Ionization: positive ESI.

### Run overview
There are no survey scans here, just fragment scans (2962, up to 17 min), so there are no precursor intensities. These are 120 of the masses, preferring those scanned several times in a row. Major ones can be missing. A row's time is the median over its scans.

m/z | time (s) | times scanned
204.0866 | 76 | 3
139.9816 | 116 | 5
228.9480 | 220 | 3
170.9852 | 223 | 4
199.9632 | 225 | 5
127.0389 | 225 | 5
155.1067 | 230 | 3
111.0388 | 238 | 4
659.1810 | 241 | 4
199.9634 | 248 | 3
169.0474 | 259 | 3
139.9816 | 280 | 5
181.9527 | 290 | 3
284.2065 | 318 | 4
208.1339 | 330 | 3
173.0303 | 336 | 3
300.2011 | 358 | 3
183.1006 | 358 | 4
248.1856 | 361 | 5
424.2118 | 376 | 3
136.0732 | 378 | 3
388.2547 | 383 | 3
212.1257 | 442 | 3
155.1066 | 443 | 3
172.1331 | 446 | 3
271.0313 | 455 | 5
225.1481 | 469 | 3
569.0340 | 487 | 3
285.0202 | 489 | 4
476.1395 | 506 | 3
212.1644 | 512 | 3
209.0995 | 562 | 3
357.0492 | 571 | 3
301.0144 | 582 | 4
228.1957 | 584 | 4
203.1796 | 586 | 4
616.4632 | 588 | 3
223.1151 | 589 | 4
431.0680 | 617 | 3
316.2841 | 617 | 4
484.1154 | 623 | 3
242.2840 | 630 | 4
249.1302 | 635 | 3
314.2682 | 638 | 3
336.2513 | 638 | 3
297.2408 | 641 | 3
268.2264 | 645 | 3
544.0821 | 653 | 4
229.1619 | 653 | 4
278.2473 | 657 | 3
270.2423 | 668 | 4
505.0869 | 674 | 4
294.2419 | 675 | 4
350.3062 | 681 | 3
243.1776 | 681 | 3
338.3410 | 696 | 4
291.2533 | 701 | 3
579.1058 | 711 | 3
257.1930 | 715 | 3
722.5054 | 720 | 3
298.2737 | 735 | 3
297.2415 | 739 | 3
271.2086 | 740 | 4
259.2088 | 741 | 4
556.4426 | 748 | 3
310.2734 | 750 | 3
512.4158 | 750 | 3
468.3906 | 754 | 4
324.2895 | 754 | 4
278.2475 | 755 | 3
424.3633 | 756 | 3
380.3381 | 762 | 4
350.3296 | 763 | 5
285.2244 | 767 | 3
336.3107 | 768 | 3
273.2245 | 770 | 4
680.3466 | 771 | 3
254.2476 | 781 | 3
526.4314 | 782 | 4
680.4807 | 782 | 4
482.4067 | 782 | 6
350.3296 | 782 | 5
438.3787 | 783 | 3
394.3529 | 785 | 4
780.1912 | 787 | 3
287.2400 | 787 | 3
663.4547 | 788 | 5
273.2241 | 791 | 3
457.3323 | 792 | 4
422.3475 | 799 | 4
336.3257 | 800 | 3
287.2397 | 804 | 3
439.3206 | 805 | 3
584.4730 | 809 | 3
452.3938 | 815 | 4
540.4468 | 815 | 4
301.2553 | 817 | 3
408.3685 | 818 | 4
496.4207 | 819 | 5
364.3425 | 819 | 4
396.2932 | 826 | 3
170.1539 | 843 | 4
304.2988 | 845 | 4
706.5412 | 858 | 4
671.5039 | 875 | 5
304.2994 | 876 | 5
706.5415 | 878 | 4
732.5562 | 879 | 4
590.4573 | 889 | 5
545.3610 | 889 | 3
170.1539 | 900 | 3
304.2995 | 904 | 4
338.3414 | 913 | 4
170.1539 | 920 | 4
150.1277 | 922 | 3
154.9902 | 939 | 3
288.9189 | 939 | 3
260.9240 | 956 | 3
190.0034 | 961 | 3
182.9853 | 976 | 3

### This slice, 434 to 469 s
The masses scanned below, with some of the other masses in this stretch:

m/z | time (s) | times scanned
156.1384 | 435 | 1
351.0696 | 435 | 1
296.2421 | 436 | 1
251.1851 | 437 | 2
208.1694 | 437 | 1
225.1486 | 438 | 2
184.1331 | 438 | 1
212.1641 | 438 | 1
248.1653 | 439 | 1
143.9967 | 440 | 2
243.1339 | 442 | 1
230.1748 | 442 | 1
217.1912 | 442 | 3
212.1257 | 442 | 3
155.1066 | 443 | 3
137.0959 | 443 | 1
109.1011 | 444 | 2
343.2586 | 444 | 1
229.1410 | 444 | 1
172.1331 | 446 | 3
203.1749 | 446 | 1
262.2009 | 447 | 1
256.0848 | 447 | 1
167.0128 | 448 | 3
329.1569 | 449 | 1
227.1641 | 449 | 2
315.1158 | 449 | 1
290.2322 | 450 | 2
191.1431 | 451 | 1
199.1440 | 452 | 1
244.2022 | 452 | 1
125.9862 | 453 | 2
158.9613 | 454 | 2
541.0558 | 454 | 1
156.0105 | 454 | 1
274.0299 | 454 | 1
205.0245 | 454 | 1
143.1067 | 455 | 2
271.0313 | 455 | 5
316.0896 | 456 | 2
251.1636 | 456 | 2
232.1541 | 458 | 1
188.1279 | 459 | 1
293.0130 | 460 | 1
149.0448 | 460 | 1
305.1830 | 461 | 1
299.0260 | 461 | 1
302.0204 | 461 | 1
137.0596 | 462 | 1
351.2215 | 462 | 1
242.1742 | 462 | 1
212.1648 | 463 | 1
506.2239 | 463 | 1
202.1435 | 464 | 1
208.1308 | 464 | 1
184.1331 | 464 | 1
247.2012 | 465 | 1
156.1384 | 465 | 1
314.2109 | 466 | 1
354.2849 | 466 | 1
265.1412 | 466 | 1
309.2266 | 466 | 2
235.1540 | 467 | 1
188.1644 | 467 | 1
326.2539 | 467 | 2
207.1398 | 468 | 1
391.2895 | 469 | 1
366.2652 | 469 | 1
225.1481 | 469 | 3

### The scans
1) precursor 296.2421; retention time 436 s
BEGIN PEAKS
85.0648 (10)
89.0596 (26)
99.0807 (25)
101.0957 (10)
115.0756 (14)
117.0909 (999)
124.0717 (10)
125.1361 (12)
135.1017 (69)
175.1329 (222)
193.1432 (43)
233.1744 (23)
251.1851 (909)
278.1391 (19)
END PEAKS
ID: [M+NH4]+ of C14H30O5; best candidate, uncertain: CCOCC(C)OCC(C)OCC(C)OCC(C)O. Class: Organooxygen compounds. This scan alone may not settle the call.
Fragment ions:
m/z 117.0909 C6H13O2+
m/z 135.1017 C6H15O3+
m/z 193.1432 C9H21O4+
m/z 251.1851 C12H27O5+ (C2H7N lost)
Ranked candidates for C14H30O5 [M+NH4]+:
CCOCC(C)OCC(C)OCC(C)OCC(C)O: 55%
2-[2-[2-(2-ethoxypropoxy)propoxy]propoxy]propan-1-ol, CCOC(C)COC(C)COC(C)COC(C)CO: 5%
not listed: 40%

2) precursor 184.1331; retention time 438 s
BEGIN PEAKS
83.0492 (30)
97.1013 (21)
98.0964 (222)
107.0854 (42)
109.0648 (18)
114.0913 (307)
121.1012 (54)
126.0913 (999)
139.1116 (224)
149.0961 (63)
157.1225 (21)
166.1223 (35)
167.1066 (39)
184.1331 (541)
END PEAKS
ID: The ion is C10H18NO2+.
Fragment ions:
m/z 98.0964 C6H12N+ (C4H6O2 lost)
m/z 107.0854 C8H11+ (C2H7NO2 lost)
m/z 114.0913 C6H12NO+ (C4H6O lost)
m/z 121.1012 C9H13+ (CH5NO2 lost)
m/z 126.0913 C7H12NO+ (C3H6O lost)
m/z 139.1116 C9H15O+ (CH3NO lost)
m/z 149.0961 C10H13O+ (H2O + NH3 lost)
m/z 184.1331 precursor

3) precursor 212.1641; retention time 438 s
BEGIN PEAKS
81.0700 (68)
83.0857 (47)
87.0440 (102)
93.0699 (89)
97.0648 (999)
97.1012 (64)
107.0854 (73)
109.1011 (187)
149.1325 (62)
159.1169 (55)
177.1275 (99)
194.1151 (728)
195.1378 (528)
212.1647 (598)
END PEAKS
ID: The ion is C12H22NO2+.
Fragment ions:
m/z 81.0700 C6H9+
m/z 83.0857 C6H11+
m/z 87.0440 C4H7O2+
m/z 93.0699 C7H9+
m/z 97.0648 C6H9O+
m/z 97.1012 C7H13+
m/z 107.0854 C8H11+
m/z 109.1011 C8H13+
m/z 149.1325 C11H17+ (CH5NO2 lost)
m/z 159.1169 C12H15+ (2 H2O + NH3 lost)
m/z 177.1275 C12H17O+ (H2O + NH3 lost)
m/z 195.1378 C12H19O2+ (NH3 lost)
m/z 212.1647 precursor

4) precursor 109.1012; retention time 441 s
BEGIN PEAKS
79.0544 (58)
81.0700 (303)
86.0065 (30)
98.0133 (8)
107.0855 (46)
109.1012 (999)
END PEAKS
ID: The ion is C8H13+.
Fragment ions:
m/z 79.0544 C6H7+ (C2H6 lost)
m/z 81.0700 C6H9+ (C2H4 lost)
m/z 109.1012 precursor

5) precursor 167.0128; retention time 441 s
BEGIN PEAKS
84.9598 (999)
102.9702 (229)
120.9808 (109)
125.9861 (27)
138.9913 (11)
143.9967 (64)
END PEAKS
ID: Likely inorganic or metal-containing ion.

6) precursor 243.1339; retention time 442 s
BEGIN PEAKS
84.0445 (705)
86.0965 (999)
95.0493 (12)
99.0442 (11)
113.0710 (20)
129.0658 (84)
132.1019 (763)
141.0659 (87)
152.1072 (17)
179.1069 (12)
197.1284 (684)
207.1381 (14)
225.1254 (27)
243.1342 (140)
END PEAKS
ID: Likely formula C11H18N2O4 ([M+H]+, ion C11H19N2O4+). Class: Carboxylic acids and derivatives.
Fragment ions:
m/z 84.0445 C4H6NO+
m/z 86.0965 C5H12N+
m/z 129.0658 C5H9N2O2+
m/z 132.1019 C6H14NO2+
m/z 141.0659 C6H9N2O2+
m/z 197.1284 C10H17N2O2+ (CH2O2 lost)
m/z 243.1342 precursor
Ranked candidates for C11H18N2O4 [M+H]+:
3-(5-butan-2-yl-3,6-dioxopiperazin-2-yl)propanoic acid, CCC(C)C1NC(=O)C(CCC(=O)O)NC1=O: 7%
PyroglutamylIsoleucine, CCC(C)C(NC(=O)C1CCC(=O)N1)C(=O)O: 6%
Pyroglutamylleucine, CC(C)CC(NC(=O)C1CCC(=O)N1)C(=O)O: 5%
not listed: 82%

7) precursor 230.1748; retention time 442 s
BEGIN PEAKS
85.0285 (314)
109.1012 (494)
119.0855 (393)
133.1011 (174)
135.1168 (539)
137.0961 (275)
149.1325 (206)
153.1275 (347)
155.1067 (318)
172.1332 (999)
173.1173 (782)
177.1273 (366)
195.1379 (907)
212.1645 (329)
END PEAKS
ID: The ion is C12H24NO3+.
Fragment ions:
m/z 85.0285 C4H5O2+
m/z 109.1012 C8H13+
m/z 119.0855 C9H11+
m/z 133.1011 C10H13+
m/z 135.1168 C10H15+
m/z 137.0961 C9H13O+
m/z 149.1325 C11H17+
m/z 153.1275 C10H17O+ (C2H7NO2 lost)
m/z 155.1067 C9H15O2+ (C3H9NO lost)
m/z 172.1332 C9H18NO2+ (C3H6O lost)
m/z 173.1173 C9H17O3+ (C3H7N lost)
m/z 177.1273 C12H17O+ (2 H2O + NH3 lost)
m/z 195.1379 C12H19O2+ (H2O + NH3 lost)
m/z 212.1645 C12H22NO2+ (H2O lost)

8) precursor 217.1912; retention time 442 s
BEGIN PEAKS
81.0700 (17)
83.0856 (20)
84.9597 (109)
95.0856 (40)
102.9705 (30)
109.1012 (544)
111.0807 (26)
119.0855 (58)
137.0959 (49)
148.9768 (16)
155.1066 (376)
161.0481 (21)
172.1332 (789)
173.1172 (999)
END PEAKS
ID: The ion at 109.1012 would be the monomer if this is a proton-bound dimer. Precursor loses C2H7N to 172.1332. By mass alone: 109.1012 C8H13+. No formula scored well. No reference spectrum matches.

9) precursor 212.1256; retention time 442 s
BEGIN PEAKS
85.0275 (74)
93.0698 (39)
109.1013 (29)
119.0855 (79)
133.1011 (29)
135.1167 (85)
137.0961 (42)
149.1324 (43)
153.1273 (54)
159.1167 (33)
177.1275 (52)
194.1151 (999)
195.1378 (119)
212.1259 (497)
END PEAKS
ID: Best ion formula, uncertain: C9H19NNaO3+. This scan alone may not settle the call.
Fragment ions:
m/z 85.0275 C4H5O2+
m/z 119.0855 C9H11+
m/z 137.0961 C9H13O+
m/z 194.1151 C9H17NNaO2+ (H2O lost)
m/z 212.1259 precursor

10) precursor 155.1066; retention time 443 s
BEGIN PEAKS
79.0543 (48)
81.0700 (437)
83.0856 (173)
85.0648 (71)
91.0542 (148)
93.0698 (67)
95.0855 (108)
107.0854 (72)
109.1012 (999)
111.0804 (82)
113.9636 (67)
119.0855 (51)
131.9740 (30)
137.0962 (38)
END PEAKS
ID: The ion is C9H15O2+.
Fragment ions:
m/z 79.0543 C6H7+ (C3H8O2 lost)
m/z 81.0700 C6H9+ (C3H6O2 lost)
m/z 83.0856 C6H11+ (C3H4O2 lost)
m/z 85.0648 C5H9O+ (C4H6O lost)
m/z 91.0542 C7H7+
m/z 93.0698 C7H9+ (C2H6O2 lost)
m/z 95.0855 C7H11+ (C2H4O2 lost)
m/z 107.0854 C8H11+ (CH4O2 lost)
m/z 109.1012 C8H13+ (CH2O2 lost)
m/z 111.0804 C7H11O+ (C2H4O lost)
m/z 119.0855 C9H11+ (2 H2O lost)

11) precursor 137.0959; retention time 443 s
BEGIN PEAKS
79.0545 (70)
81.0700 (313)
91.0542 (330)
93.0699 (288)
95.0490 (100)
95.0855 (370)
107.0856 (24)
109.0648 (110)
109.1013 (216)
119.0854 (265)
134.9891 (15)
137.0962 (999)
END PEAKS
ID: The ion is C9H13O+.
Fragment ions:
m/z 79.0545 C6H7+ (C3H6O lost)
m/z 81.0700 C6H9+ (C3H4O lost)
m/z 91.0542 C7H7+ (C2H6O lost)
m/z 93.0699 C7H9+ (C2H4O lost)
m/z 95.0490 C6H7O+ (C3H6 lost)
m/z 95.0855 C7H11+ (C2H2O lost)
m/z 107.0856 C8H11+ (CH2O lost)
m/z 109.0648 C7H9O+ (C2H4 lost)
m/z 109.1013 C8H13+ (CO lost)
m/z 119.0854 C9H11+ (H2O lost)
m/z 137.0962 precursor

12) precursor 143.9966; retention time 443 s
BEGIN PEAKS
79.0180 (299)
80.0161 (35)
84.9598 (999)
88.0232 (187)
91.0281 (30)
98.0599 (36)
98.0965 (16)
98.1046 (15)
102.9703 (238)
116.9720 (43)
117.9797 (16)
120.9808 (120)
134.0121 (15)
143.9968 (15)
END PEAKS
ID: Probably not a sample metabolite as such: calcium adduct ion, CaC3H6NO3+.

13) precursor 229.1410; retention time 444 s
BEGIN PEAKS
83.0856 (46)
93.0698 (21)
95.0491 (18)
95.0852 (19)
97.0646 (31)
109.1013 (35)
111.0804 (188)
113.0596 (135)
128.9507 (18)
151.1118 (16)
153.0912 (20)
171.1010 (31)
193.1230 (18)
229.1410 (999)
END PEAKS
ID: Likely formula C10H22O4 ([M+Na]+, ion C10H22NaO4+). Class: Organooxygen compounds. Another ion of the same compound would help confirm this.
Fragment ions:
m/z 83.0856 C6H11+
m/z 93.0698 C7H9+
m/z 95.0491 C6H7O+
m/z 95.0852 C7H11+
m/z 97.0646 C6H9O+
m/z 109.1013 C8H13+
m/z 111.0804 C7H11O+
m/z 113.0596 C6H9O2+
m/z 151.1118 C10H15O+
m/z 229.1410 precursor

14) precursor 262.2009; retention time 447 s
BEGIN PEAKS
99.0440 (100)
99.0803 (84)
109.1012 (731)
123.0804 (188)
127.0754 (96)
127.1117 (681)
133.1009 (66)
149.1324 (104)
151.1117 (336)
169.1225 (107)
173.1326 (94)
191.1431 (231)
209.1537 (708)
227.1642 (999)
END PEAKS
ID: Likely formula C13H24O4 ([M+NH4]+, ion C13H28NO4+).
Fragment ions:
m/z 99.0440 C5H7O2+
m/z 99.0803 C6H11O+
m/z 109.1012 C8H13+
m/z 123.0804 C8H11O+
m/z 127.0754 C7H11O2+
m/z 127.1117 C8H15O+
m/z 133.1009 C10H13+
m/z 149.1324 C11H17+
m/z 151.1117 C10H15O+
m/z 169.1225 C10H17O2+
m/z 173.1326 C13H17+
m/z 191.1431 C13H19O+
m/z 209.1537 C13H21O2+ (2 H2O + NH3 lost)
m/z 227.1642 C13H23O3+ (H2O + NH3 lost)
Ranked candidates for C13H24O4 [M+NH4]+:
CC(=O)CCC(O)C1(C)CCC(C(C)(C)O)O1: 11%
not listed: 89%

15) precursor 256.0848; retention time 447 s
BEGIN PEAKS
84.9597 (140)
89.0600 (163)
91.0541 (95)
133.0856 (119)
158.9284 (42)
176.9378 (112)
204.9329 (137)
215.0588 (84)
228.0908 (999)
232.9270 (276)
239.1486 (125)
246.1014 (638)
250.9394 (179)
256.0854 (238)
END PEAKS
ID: Precursor loses CO to 228.0908. By mass alone: 91.0541 C7H7+, 89.0600 C4H9O2+. Commonly read as 89.0600 (polyethylene glycol unit), though other structures fit. No formula scored well. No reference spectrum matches.

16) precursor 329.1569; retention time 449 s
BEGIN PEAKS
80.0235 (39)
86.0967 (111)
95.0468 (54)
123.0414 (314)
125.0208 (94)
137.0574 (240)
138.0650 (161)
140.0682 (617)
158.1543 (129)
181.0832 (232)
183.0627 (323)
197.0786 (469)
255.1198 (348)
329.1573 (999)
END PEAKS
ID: By mass alone: 158.1543 C9H20NO+, 86.0967 C5H12N+, 80.0235 C3H2N3+. Commonly read as 86.0967 (leucine or isoleucine immonium), though other structures fit. No formula scored well. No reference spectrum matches.

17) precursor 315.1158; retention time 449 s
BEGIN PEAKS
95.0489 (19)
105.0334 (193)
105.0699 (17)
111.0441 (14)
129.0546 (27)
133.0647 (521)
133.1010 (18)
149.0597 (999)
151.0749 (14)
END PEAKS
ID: Ranked ion formulas (unconfirmed): C11H20N2NaO7+ 0.32. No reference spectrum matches.

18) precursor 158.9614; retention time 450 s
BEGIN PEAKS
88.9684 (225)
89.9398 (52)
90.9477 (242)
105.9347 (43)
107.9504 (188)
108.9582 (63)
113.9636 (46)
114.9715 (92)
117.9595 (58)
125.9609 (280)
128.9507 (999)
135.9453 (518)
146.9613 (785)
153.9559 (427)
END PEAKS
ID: Likely salt cluster ion.

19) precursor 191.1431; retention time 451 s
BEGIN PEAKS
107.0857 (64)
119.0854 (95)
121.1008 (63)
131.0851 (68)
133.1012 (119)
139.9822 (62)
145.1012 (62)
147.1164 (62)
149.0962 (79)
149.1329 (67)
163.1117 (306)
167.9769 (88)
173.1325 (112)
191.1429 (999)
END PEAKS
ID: The ion is C13H19O+.
Fragment ions:
m/z 107.0857 C8H11+ (C5H8O lost)
m/z 119.0854 C9H11+ (C4H8O lost)
m/z 121.1008 C9H13+ (C4H6O lost)
m/z 131.0851 C10H11+ (C3H8O lost)
m/z 133.1012 C10H13+ (C3H6O lost)
m/z 145.1012 C11H13+ (C2H6O lost)
m/z 147.1164 C11H15+ (C2H4O lost)
m/z 149.0962 C10H13O+ (C3H6 lost)
m/z 149.1329 C11H17+ (C2H2O lost)
m/z 163.1117 C11H15O+ (C2H4 lost)
m/z 173.1325 C13H17+ (H2O lost)
m/z 191.1429 precursor

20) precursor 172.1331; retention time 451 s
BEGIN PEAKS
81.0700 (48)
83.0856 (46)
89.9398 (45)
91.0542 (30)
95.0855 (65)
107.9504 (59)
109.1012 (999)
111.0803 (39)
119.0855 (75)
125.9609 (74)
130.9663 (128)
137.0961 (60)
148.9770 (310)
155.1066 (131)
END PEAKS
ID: Likely formula C9H14O2 ([M+NH4]+, ion C9H18NO2+).
Fragment ions:
m/z 81.0700 C6H9+ (C3H9NO2 lost)
m/z 83.0856 C6H11+ (C3H7NO2 lost)
m/z 95.0855 C7H11+ (C2H7NO2 lost)
m/z 109.1012 C8H13+ (CH5NO2 lost)
m/z 119.0855 C9H11+ (2 H2O + NH3 lost)
m/z 137.0961 C9H13O+ (H2O + NH3 lost)
m/z 155.1066 C9H15O2+ (NH3 lost)

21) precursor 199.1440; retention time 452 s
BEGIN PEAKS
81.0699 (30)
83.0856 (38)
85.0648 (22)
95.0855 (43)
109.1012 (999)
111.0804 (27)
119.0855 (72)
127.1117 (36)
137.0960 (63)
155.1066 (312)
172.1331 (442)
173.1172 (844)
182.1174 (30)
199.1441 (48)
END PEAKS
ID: The ion is C10H19N2O2+.
Fragment ions:
m/z 95.0855 C7H11+
m/z 109.1012 C8H13+ (C2H6N2O2 lost)
m/z 119.0855 C9H11+
m/z 137.0960 C9H13O+ (CH6N2O lost)
m/z 155.1066 C9H15O2+ (CH4N2 lost)
m/z 172.1331 C9H18NO2+ (HCN lost)
m/z 199.1441 precursor

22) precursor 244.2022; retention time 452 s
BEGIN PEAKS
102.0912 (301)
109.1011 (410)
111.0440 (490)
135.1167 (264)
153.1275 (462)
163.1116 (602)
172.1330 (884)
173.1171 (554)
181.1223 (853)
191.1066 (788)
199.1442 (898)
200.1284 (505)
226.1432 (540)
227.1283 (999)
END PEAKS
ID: Precursor loses C2H7N to 199.1442. By mass alone: 135.1167 C10H15+, 109.1011 C8H13+. No formula scored well. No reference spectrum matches.

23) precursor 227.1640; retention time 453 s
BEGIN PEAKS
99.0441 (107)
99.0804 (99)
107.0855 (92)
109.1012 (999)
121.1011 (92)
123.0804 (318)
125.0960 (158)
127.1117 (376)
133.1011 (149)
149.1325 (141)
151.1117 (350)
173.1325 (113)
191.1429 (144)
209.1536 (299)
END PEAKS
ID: Comes out with scan 14, and the two masses fit one molecule, C13H24O4, as [M+NH4]+ there and [M+H-H2O]+ here. The ion is then C13H23O3+.
Fragment ions:
m/z 99.0441 C5H7O2+
m/z 99.0804 C6H11O+
m/z 107.0855 C8H11+
m/z 109.1012 C8H13+
m/z 121.1011 C9H13+
m/z 123.0804 C8H11O+
m/z 125.0960 C8H13O+
m/z 127.1117 C8H15O+
m/z 133.1011 C10H13+
m/z 149.1325 C11H17+ (C2H6O3 lost)
m/z 151.1117 C10H15O+ (C3H8O2 lost)
m/z 173.1325 C13H17+ (3 H2O lost)
m/z 191.1429 C13H19O+ (2 H2O lost)
m/z 209.1536 C13H21O2+ (H2O lost)

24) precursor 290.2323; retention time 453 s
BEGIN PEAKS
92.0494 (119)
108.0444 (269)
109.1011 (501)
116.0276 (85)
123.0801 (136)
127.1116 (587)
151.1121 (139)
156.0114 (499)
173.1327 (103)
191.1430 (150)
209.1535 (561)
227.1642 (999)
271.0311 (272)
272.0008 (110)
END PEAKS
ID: Best ion formula, uncertain: C15H32NO4+.
Fragment ions:
m/z 109.1011 C8H13+
m/z 123.0801 C8H11O+
m/z 127.1116 C8H15O+
m/z 151.1121 C10H15O+
m/z 173.1327 C13H17+
m/z 191.1430 C13H19O+
m/z 209.1535 C13H21O2+
m/z 227.1642 C13H23O3+

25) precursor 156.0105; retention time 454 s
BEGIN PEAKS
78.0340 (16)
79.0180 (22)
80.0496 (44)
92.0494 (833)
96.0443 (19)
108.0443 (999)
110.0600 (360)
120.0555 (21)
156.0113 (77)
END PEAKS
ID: [M+H-H2O]+ of C6H7NO3S; best candidate, uncertain: Sulfanilic acid, Nc1ccc(S(=O)(=O)O)cc1.
Fragment ions:
m/z 80.0496 C5H6N+ (CO2S lost)
m/z 92.0494 C6H6N+ (O2S lost)
m/z 108.0443 C6H6NO+ (OS lost)
m/z 156.0113 precursor
Ranked candidates for C6H7NO3S [M+H-H2O]+:
Sulfanilic acid, Nc1ccc(S(=O)(=O)O)cc1: 55%
not listed: 45%

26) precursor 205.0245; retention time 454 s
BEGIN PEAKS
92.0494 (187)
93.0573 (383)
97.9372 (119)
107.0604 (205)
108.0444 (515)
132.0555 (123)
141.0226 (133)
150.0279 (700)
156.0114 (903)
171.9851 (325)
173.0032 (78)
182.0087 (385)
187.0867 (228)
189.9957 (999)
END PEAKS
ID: No formula scored well. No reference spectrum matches.

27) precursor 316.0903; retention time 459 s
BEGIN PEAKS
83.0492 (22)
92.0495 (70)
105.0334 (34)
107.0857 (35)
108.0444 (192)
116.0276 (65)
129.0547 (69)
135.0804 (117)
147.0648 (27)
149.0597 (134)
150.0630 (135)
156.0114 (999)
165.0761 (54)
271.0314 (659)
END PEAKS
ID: Precursor loses C2H7N to 271.0314. By mass alone: 92.0495 C6H6N+. Ranked ion formulas (unconfirmed): C13H13F3N3O3+ 0.14. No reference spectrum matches.

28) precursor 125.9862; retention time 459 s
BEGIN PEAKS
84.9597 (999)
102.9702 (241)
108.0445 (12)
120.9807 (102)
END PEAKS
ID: Probably not a sample metabolite as such: calcium adduct ion, CaC3H4NO2+.

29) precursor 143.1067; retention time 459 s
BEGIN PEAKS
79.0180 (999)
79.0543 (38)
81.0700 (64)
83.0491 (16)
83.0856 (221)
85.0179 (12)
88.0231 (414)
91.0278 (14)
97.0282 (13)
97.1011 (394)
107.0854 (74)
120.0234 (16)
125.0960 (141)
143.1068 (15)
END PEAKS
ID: Likely formula C8H14O2 ([M+H]+, ion C8H15O2+). Some main peaks are unassigned, so the spectrum may be mixed.

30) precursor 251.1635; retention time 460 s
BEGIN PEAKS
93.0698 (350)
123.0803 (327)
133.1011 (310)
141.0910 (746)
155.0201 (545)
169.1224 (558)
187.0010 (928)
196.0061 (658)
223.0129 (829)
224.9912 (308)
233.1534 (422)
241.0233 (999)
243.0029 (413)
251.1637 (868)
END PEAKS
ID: Best ion formula, uncertain: C15H23O3+.
Fragment ions:
m/z 93.0698 C7H9+
m/z 123.0803 C8H11O+
m/z 133.1011 C10H13+
m/z 141.0910 C8H13O2+
m/z 169.1224 C10H17O2+ (C5H6O lost)
m/z 233.1534 C15H21O2+ (H2O lost)
m/z 251.1637 precursor

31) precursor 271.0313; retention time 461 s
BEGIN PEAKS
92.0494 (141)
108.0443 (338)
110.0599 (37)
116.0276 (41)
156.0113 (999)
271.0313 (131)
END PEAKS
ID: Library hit: sulfamethizole; C9H10N4O2S2; [M+H]+; Cc1nnc(NS(=O)(=O)c2ccc(N)cc2)s1.
Fragment ions:
m/z 92.0494 C6H6N+ (*c1ccc(N)cc1)
m/z 108.0443 C6H6NO+
m/z 110.0599 C6H8NO+
m/z 116.0276 C3H6N3S+
m/z 156.0113 C6H6NO2S+ (*S(=O)(=O)c1ccc(N)cc1)
m/z 271.0313 precursor

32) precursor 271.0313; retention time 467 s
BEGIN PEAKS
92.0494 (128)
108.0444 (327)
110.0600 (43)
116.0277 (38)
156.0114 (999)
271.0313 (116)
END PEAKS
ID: Neutral formula C9H10N4O2S2 ([M+H]+); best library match sulfamethizole, SMILES c1cc(N)ccc1S(=O)(=O)Nc1nnc(C)s1. No standard was run, so an isomer is possible. Belongs to Benzenoids / Benzene and substituted derivatives.
Fragment ions:
m/z 92.0494 C6H6N+ (*c1ccc(N)cc1)
m/z 108.0444 C6H6NO+
m/z 110.0600 C6H8NO+
m/z 116.0277 C3H6N3S+
m/z 156.0114 C6H6NO2S+ (*S(=O)(=O)c1ccc(N)cc1)
m/z 271.0313 precursor

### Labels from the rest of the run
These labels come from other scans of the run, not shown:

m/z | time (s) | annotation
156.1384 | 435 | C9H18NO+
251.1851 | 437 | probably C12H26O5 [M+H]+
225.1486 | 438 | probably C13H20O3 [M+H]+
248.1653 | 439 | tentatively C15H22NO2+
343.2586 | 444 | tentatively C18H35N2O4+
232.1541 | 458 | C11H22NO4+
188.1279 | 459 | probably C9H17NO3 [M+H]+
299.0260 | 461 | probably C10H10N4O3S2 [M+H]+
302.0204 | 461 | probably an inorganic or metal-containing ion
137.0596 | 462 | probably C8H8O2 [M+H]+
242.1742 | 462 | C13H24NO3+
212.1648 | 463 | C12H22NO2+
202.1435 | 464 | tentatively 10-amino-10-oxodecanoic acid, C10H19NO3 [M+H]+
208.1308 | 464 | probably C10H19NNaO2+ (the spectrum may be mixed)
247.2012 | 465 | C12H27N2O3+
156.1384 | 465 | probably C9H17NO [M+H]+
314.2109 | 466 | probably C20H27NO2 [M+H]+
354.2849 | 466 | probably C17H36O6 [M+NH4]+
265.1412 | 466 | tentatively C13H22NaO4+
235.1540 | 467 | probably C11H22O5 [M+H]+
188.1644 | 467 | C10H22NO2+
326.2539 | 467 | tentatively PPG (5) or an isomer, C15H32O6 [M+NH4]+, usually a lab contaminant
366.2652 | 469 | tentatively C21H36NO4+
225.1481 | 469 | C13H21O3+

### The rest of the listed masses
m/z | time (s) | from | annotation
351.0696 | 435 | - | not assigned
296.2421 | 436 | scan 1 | tentatively CCOCC(C)OCC(C)OCC(C)OCC(C)O, C14H30O5 [M+NH4]+, usually a lab contaminant
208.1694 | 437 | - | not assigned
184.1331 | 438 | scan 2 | C10H18NO2+
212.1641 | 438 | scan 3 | C12H22NO2+
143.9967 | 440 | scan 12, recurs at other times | probably a calcium adduct ion (perhaps background, or a peak's tail)
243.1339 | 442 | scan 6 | probably C11H18N2O4 [M+H]+
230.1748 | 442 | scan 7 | C12H24NO3+
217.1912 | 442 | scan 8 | not assigned
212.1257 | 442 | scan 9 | tentatively C9H19NNaO3+
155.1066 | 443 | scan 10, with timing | probably [M+H]+ of the molecule that gives 172.1331 (C9H14O2)
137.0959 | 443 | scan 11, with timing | probably [M+H-H2O]+ of the molecule that gives 172.1331 (C9H14O2)
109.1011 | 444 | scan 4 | C8H13+
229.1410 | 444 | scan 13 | probably C10H22O4 [M+Na]+
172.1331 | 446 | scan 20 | probably C9H14O2 [M+NH4]+
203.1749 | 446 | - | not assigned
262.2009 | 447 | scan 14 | probably C13H24O4 [M+NH4]+
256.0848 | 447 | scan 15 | not assigned
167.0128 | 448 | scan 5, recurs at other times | probably an inorganic or metal-containing ion (perhaps background, or a peak's tail)
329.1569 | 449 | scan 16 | not assigned
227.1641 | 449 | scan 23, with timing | probably [M+H-H2O]+ of the molecule that gives 262.2009 (C13H24O4)
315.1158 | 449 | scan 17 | not assigned
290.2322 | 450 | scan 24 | tentatively C15H32NO4+
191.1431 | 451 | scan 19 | C13H19O+
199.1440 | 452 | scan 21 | C10H19N2O2+
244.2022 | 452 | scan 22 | not assigned
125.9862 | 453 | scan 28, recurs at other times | probably a calcium adduct ion (perhaps background, or a peak's tail)
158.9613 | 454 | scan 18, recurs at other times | probably a salt cluster ion (perhaps background, or a peak's tail)
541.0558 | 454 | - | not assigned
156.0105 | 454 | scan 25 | tentatively Sulfanilic acid, C6H7NO3S [M+H-H2O]+, usually a lab contaminant
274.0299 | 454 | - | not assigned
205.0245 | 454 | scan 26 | not assigned
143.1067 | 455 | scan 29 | probably C8H14O2 [M+H]+ (the spectrum may be mixed)
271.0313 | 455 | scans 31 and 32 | putatively sulfamethizole, C9H10N4O2S2 [M+H]+, often an added standard
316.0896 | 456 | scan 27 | not assigned
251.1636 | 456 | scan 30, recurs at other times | tentatively C15H23O3+ (perhaps background, or a peak's tail)
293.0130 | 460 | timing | probably [M+Na]+ of the molecule that gives 271.0313 (putatively sulfamethizole), often an added standard
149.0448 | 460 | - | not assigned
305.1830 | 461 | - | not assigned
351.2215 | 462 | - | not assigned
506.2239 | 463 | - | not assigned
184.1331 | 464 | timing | probably [M+H-H2O]+ of the molecule that gives 202.1435 (tentatively 10-amino-10-oxodecanoic acid)
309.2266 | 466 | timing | probably [M+H]+ of the molecule that gives 326.2539 (tentatively PPG (5) or an isomer), usually a lab contaminant
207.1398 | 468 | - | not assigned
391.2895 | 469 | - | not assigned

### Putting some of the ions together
- At 446 s, 3 masses probably come from one molecule, C9H14O2: 172.1331 [M+NH4]+, 155.1066 [M+H]+ and 137.0959 [M+H-H2O]+.
- At 447 s, 2 masses probably come from one molecule, C13H24O4: 262.2009 [M+NH4]+ and 227.1641 [M+H-H2O]+.
- At 455 s, 2 masses probably come from one molecule, putatively sulfamethizole (C9H10N4O2S2), often an added standard: 271.0313 [M+H]+ and 293.0130 [M+Na]+.
- At 464 s, 2 masses probably come from one molecule, tentatively 10-amino-10-oxodecanoic acid (C10H19NO3): 202.1435 [M+H]+ and 184.1331 [M+H-H2O]+.
- At 467 s, 2 masses probably come from one molecule, tentatively PPG (5) or an isomer (C15H32O6), usually a lab contaminant: 326.2539 [M+NH4]+ and 309.2266 [M+H]+.